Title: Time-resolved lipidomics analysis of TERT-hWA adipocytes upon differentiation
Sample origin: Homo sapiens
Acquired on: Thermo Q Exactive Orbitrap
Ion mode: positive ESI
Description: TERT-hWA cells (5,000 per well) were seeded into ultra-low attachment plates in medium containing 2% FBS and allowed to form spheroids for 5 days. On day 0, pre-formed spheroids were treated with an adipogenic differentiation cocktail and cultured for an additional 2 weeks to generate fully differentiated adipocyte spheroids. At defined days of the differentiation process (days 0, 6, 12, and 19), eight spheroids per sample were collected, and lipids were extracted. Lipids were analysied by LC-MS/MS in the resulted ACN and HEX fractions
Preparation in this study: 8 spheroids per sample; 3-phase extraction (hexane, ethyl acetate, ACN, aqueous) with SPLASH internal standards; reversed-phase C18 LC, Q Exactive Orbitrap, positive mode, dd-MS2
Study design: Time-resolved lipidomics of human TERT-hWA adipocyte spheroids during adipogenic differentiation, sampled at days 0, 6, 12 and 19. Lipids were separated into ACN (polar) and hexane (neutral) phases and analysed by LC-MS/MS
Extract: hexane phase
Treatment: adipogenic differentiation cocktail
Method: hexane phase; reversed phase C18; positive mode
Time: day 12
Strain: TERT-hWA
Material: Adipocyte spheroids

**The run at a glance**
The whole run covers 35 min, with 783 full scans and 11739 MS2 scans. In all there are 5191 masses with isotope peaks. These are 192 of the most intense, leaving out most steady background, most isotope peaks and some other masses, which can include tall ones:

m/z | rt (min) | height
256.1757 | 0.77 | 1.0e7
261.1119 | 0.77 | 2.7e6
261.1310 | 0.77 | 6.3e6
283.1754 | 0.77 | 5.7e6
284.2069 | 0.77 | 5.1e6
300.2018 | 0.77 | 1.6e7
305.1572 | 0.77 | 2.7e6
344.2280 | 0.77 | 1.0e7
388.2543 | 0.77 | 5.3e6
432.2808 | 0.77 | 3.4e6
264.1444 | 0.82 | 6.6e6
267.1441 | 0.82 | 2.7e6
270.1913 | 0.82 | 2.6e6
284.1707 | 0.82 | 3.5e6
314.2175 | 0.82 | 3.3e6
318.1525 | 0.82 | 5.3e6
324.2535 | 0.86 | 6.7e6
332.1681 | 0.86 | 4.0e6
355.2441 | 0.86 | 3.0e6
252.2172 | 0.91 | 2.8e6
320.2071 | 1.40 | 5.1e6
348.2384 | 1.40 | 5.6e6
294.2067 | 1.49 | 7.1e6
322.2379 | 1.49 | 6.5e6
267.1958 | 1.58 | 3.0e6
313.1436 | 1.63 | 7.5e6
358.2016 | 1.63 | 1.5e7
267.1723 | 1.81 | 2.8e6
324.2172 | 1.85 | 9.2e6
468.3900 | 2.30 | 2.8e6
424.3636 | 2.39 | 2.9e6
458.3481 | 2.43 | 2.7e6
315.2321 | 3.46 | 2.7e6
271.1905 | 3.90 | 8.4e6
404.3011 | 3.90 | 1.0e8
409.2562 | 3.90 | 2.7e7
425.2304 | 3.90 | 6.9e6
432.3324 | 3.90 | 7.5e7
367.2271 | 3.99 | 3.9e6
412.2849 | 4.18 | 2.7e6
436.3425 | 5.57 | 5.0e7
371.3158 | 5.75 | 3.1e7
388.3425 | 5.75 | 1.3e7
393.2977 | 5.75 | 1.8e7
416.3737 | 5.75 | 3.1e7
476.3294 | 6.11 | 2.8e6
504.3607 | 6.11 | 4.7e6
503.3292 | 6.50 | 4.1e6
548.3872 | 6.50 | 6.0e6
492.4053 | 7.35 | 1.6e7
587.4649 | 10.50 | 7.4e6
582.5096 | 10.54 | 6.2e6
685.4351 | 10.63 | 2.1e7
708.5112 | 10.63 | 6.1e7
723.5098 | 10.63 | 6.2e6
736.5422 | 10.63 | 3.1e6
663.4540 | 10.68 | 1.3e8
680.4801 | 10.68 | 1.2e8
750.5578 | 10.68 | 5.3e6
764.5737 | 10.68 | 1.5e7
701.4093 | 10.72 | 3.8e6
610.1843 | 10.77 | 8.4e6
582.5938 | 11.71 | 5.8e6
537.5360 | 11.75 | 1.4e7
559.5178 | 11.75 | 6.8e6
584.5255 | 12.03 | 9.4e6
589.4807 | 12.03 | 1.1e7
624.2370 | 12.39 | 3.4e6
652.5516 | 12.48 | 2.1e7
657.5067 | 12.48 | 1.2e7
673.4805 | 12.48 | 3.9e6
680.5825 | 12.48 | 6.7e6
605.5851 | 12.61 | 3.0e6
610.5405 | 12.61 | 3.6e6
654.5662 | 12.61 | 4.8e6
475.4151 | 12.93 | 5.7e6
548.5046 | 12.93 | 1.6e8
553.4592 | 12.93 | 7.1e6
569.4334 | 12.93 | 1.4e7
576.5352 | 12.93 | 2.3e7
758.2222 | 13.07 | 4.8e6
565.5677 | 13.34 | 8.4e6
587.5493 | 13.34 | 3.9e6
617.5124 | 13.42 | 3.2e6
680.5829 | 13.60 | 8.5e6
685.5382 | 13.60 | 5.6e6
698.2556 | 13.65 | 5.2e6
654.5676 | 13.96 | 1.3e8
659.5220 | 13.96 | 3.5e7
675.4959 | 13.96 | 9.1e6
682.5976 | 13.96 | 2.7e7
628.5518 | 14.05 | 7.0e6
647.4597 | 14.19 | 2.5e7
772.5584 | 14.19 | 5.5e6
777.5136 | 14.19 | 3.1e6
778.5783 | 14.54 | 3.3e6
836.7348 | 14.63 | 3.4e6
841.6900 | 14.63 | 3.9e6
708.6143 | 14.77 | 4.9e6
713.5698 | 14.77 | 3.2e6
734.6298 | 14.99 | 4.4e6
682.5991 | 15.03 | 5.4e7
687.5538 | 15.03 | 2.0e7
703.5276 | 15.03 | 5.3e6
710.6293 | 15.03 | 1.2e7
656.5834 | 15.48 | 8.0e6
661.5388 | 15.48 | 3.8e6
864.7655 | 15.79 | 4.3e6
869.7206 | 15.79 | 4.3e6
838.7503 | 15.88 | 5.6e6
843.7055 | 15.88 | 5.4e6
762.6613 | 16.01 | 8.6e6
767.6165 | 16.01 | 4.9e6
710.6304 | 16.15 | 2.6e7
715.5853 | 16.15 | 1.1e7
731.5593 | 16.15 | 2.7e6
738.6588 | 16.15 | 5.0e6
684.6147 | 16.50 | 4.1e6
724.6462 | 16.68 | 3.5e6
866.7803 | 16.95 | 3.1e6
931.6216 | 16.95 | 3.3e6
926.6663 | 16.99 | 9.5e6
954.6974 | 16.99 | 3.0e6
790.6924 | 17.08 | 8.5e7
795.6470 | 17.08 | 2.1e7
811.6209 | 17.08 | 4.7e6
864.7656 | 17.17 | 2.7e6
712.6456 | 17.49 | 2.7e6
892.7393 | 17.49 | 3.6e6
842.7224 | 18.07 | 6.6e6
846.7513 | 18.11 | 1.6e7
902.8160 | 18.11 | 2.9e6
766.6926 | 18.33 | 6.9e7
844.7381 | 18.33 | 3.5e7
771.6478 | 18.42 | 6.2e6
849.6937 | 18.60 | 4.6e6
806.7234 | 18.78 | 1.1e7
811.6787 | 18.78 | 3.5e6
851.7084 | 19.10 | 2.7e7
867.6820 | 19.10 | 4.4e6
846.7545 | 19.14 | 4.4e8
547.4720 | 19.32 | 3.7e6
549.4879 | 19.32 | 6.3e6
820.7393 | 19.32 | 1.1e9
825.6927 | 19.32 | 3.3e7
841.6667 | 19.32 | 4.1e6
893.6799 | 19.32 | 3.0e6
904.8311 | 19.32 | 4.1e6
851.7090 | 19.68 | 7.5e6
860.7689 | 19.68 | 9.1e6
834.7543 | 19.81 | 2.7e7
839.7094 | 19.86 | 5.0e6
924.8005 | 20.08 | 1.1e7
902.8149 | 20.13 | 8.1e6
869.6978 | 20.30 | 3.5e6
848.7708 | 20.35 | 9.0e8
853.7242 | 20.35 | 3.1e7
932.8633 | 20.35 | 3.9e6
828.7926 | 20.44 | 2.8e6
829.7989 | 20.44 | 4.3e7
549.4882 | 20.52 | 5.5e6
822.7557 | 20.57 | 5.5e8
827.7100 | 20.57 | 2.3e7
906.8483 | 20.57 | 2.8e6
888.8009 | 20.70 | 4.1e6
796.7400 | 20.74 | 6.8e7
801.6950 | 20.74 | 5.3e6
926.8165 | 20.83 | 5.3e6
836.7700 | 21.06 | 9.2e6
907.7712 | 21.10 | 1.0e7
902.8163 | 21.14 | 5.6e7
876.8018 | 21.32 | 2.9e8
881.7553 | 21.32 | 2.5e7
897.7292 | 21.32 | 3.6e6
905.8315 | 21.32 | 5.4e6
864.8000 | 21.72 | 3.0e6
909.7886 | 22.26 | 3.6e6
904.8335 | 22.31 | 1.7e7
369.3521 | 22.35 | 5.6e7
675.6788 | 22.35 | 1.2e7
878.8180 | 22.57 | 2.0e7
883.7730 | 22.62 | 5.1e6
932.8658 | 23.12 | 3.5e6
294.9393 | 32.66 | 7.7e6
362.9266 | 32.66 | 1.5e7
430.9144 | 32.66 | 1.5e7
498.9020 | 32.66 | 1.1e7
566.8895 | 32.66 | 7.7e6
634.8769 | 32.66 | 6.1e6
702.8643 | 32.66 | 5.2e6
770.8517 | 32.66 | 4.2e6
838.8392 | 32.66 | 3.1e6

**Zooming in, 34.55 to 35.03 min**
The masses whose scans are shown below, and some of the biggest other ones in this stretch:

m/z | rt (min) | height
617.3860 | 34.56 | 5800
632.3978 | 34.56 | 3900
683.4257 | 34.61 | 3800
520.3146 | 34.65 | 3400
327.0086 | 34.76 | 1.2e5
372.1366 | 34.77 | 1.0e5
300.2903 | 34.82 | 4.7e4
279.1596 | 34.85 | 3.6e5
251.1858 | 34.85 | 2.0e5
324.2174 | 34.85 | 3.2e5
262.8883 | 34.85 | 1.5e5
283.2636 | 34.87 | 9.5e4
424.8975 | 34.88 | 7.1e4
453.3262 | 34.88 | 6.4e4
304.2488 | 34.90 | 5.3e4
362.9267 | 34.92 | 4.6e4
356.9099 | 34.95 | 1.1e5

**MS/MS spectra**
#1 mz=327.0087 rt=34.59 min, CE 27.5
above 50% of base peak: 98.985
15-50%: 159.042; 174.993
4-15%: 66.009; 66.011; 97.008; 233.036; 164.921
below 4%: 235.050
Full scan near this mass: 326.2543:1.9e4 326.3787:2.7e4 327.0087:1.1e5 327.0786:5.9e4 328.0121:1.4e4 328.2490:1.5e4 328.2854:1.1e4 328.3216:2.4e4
Ion formula probably C9H19Cl3O4P+.

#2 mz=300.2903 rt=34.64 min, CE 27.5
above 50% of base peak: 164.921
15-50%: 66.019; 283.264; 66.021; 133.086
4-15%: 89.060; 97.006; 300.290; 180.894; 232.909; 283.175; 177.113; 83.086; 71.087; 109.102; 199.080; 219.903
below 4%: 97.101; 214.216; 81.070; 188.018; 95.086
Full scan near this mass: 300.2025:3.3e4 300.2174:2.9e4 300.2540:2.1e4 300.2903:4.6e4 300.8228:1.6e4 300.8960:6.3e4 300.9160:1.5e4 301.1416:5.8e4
Ion formula probably C18H38NO2+. Much of the strong signal is not assigned to this ion. The spectrum may be mixed.

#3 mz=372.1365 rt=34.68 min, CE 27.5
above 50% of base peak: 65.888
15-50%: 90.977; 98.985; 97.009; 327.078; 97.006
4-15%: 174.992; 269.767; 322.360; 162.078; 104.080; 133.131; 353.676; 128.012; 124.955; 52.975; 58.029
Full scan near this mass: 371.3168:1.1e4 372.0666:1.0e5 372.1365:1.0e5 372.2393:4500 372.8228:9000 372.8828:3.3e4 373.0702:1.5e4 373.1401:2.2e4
Small ions: 162.078 C7H8N5+, 58.029 C2H4NO+. The spectrum may be mixed.

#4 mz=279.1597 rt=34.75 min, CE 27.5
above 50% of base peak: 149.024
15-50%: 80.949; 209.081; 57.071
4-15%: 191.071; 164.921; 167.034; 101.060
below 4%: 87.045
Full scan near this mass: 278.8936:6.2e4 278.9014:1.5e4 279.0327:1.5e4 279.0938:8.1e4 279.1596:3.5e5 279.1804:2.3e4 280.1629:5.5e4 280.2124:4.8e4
C16H23O4+; most likely C16H22O4 as [M+H]+. No structure assigned. Confidence 0.94. Class: Benzene and substituted derivatives.
Structure candidates for C16H22O4 [M+H]+, most likely first:
  2-O-pentan-2-yl 1-O-propyl benzene-1,2-dicarboxylate, CCCOC(=O)c1ccccc1C(=O)OC(C)CCC 6%
  Dibutyl phthalate, CCCCOC(=O)c1ccccc1C(=O)OCCCC 4%
  Diisobutyl phthalate, CC(C)COC(=O)c1ccccc1C(=O)OCC(C)C 3%
  something else 87%
Peak formulas, by exact mass:
  209.081: C11H13O4+ (loss of C5H10)
  191.071: C11H11O3+ (loss of C5H12O)
  167.034: C8H7O4+
  149.024: C8H5O3+
  101.060: C5H9O2+
  57.071: C4H9+

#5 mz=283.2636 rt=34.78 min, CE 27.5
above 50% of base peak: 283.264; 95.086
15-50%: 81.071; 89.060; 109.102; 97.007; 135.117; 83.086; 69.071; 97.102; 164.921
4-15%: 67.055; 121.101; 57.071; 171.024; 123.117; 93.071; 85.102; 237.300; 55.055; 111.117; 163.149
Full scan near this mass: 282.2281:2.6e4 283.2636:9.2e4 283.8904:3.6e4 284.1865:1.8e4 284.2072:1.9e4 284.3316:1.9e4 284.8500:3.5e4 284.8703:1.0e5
Composition C18H35O2+; not identified further. Confidence 1.00.
Peak formulas, by exact mass:
  283.264: C18H35O2+ (precursor)
  135.117: C10H15+
  123.117: C9H15+
  121.101: C9H13+
  111.117: C8H15+
  109.102: C8H13+
  97.102: C7H13+
  95.086: C7H11+
  93.071: C7H9+
  85.102: C6H13+
  83.086: C6H11+
  81.071: C6H9+
  69.071: C5H9+
  67.055: C5H7+
  57.071: C4H9+
  55.055: C4H7+

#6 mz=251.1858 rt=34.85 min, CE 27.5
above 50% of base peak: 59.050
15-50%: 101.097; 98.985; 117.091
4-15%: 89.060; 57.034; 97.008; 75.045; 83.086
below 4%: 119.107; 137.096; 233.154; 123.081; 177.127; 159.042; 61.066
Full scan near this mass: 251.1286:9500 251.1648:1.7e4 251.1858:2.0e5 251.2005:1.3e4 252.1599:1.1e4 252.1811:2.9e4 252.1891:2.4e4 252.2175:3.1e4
C12H27O5+; most likely C12H26O5 as [M+H]+. No structure assigned. Confidence 0.97. Class: Organooxygen compounds.
Structure candidates for C12H26O5 [M+H]+, most likely first:
  Tetrapropylene glycol, CC(O)COC(C)COC(C)COC(C)CO 31%
  1-[2-[2-(2-hydroxypropoxy)propoxy]propoxy]propan-2-ol, CC(O)COCC(C)OCC(C)OCC(C)O 6%
  3-[3-[3-(3-hydroxypropoxy)propoxy]propoxy]propan-1-ol, OCCCOCCCOCCCOCCCO 5%
  CC(O)COC(C)COCC(C)OCC(C)O 3%
  something else 55%
Peak formulas, by exact mass:
  117.091: C6H13O2+
  101.097: C6H13O+
  89.060: C4H9O2+
  83.086: C6H11+
  75.045: C3H7O2+
  59.050: C3H7O+
  57.034: C3H5O+

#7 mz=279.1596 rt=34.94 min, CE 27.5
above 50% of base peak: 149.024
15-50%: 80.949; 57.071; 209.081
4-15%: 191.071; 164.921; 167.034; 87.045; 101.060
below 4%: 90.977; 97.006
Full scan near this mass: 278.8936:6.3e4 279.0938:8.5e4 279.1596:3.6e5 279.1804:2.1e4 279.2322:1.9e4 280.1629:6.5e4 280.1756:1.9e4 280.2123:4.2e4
C16H23O4+; most likely C16H22O4 as [M+H]+. No structure assigned. Confidence 0.94. Class: Benzene and substituted derivatives.
Structure candidates for C16H22O4 [M+H]+, most likely first:
  2-O-pentan-2-yl 1-O-propyl benzene-1,2-dicarboxylate, CCCOC(=O)c1ccccc1C(=O)OC(C)CCC 5%
  Dibutyl phthalate, CCCCOC(=O)c1ccccc1C(=O)OCCCC 4%
  Diisobutyl phthalate, CC(C)COC(=O)c1ccccc1C(=O)OCC(C)C 3%
  something else 88%
Peak formulas, by exact mass:
  209.081: C11H13O4+ (loss of C5H10)
  191.071: C11H11O3+ (loss of C5H12O)
  167.034: C8H7O4+
  149.024: C8H5O3+
  101.060: C5H9O2+
  87.045: C4H7O2+
  57.071: C4H9+

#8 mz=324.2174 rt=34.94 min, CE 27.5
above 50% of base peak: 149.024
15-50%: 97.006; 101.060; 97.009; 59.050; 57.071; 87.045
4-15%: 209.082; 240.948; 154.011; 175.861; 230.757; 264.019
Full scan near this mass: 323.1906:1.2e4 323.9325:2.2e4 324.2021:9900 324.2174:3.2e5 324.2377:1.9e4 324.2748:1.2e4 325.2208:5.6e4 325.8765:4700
C18H30NO4+; most likely C18H26O4 as [M+NH4]+. No structure assigned. Confidence 0.71. Class: Benzene and substituted derivatives.
Structure candidates for C18H26O4 [M+NH4]+, most likely first:
  2-O-heptyl 1-O-propyl benzene-1,2-dicarboxylate, CCCCCCCOC(=O)c1ccccc1C(=O)OCCC 16%
  CCCOC(=O)c1ccccc1C(=O)OC(C(C)C)C(C)C 6%
  4-O-heptyl 1-O-propyl benzene-1,4-dicarboxylate, CCCCCCCOC(=O)c1ccc(C(=O)OCCC)cc1 5%
  3-O-heptyl 1-O-propyl benzene-1,3-dicarboxylate, CCCCCCCOC(=O)c1cccc(C(=O)OCCC)c1 3%
  something else 70%
Peak formulas, by exact mass:
  209.082: C11H13O4+
  149.024: C8H5O3+
  101.060: C5H9O2+
  87.045: C4H7O2+
  59.050: C3H7O+
  57.071: C4H9+

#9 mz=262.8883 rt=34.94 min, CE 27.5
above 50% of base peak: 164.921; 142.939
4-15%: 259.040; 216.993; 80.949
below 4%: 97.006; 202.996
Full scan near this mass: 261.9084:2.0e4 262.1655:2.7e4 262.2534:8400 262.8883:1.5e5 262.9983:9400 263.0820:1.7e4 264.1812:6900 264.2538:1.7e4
Likely inorganic or metal-containing ion. Confidence 0.80.

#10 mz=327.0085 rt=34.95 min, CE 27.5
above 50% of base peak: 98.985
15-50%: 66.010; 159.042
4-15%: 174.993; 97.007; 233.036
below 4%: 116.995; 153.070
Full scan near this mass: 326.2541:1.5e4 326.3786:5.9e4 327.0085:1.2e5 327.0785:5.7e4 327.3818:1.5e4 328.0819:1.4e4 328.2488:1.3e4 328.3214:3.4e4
Ion formula probably C9H19Cl3O4P+.

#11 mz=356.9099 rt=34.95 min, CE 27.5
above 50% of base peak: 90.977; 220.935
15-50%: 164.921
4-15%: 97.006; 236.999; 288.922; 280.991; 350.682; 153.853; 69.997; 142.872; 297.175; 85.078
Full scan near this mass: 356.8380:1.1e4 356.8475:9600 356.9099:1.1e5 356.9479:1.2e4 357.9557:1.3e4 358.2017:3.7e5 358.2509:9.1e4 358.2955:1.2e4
Likely inorganic or metal-containing ion. Confidence 0.80.

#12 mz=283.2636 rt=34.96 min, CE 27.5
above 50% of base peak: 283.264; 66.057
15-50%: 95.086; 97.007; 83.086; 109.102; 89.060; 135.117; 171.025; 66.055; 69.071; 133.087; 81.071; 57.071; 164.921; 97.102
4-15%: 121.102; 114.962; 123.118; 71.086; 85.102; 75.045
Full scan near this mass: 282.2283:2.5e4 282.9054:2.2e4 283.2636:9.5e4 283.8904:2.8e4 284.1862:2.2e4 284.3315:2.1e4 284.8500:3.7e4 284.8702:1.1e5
C18H35O2+; most likely C18H34O2 as [M+H]+. No structure assigned. Confidence 0.77.
Peak formulas, by exact mass:
  283.264: C18H35O2+ (precursor)
  135.117: C10H15+
  123.118: C9H15+
  121.102: C9H13+
  109.102: C8H13+
  97.102: C7H13+
  95.086: C7H11+
  85.102: C6H13+
  83.086: C6H11+
  81.071: C6H9+
  75.045: C3H7O2+
  71.086: C5H11+
  69.071: C5H9+
  57.071: C4H9+

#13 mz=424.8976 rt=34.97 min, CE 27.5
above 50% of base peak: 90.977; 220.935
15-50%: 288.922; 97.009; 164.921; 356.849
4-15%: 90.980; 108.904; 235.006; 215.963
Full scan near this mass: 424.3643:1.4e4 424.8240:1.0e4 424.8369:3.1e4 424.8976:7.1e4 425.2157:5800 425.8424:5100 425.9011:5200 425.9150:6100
Likely inorganic or metal-containing ion. A better scan would help confirm this. Confidence 0.78.

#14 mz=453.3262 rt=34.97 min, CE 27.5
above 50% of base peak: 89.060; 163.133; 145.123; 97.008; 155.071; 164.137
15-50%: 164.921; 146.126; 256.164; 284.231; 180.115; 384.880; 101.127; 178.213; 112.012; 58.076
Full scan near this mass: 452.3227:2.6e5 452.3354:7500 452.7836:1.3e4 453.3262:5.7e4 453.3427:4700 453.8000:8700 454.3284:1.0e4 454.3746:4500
Composition C22H46NO8+; not identified further. What was isolated is the M+1 isotope of that ion.

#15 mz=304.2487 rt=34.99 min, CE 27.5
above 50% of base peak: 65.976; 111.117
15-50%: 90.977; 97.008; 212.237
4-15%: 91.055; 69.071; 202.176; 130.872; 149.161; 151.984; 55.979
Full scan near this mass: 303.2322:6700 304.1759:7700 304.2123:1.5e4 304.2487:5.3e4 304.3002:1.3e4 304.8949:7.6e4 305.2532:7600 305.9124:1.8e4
Composition C16H34NO4+; not identified further. A better scan would help confirm this. Much of the strong signal is not assigned to this ion.

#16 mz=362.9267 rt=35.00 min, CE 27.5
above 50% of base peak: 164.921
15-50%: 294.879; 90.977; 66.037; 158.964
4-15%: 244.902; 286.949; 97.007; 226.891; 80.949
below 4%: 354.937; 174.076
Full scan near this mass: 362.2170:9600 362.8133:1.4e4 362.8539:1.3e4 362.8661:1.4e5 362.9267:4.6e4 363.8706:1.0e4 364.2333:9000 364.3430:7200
Likely salt cluster ion. Confidence 0.80. The spectrum may be mixed.

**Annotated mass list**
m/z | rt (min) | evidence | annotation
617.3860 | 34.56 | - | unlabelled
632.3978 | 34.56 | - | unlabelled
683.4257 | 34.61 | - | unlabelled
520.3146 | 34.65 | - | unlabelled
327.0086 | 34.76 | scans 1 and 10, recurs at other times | tentatively C9H19Cl3O4P+ (perhaps background, or a peak's tail)
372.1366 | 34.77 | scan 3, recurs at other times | unlabelled (perhaps background, or a peak's tail)
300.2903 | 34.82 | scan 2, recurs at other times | tentatively C18H38NO2+ (the spectrum may be mixed) (perhaps background, or a peak's tail)
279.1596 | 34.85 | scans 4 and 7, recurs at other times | probably C16H22O4 [M+H]+ (perhaps background, or a peak's tail)
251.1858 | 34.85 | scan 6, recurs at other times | probably C12H26O5 [M+H]+ (perhaps background, or a peak's tail)
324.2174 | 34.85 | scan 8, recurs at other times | probably C18H26O4 [M+NH4]+ (perhaps background, or a peak's tail)
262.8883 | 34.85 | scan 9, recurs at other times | probably an inorganic or metal-containing ion (perhaps background, or a peak's tail)
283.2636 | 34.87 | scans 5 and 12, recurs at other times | probably C18H34O2 [M+H]+ (perhaps background, or a peak's tail)
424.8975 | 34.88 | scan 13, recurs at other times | probably an inorganic or metal-containing ion (perhaps background, or a peak's tail)
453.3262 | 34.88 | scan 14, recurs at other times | perhaps an isotope peak of C22H46NO8+ (perhaps background, or a peak's tail)
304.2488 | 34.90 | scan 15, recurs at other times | probably C16H34NO4+ (the spectrum may be mixed) (perhaps background, or a peak's tail)
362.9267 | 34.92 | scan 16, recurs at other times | probably a salt cluster ion (perhaps background, or a peak's tail)
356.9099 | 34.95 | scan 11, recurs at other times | probably an inorganic or metal-containing ion (perhaps background, or a peak's tail)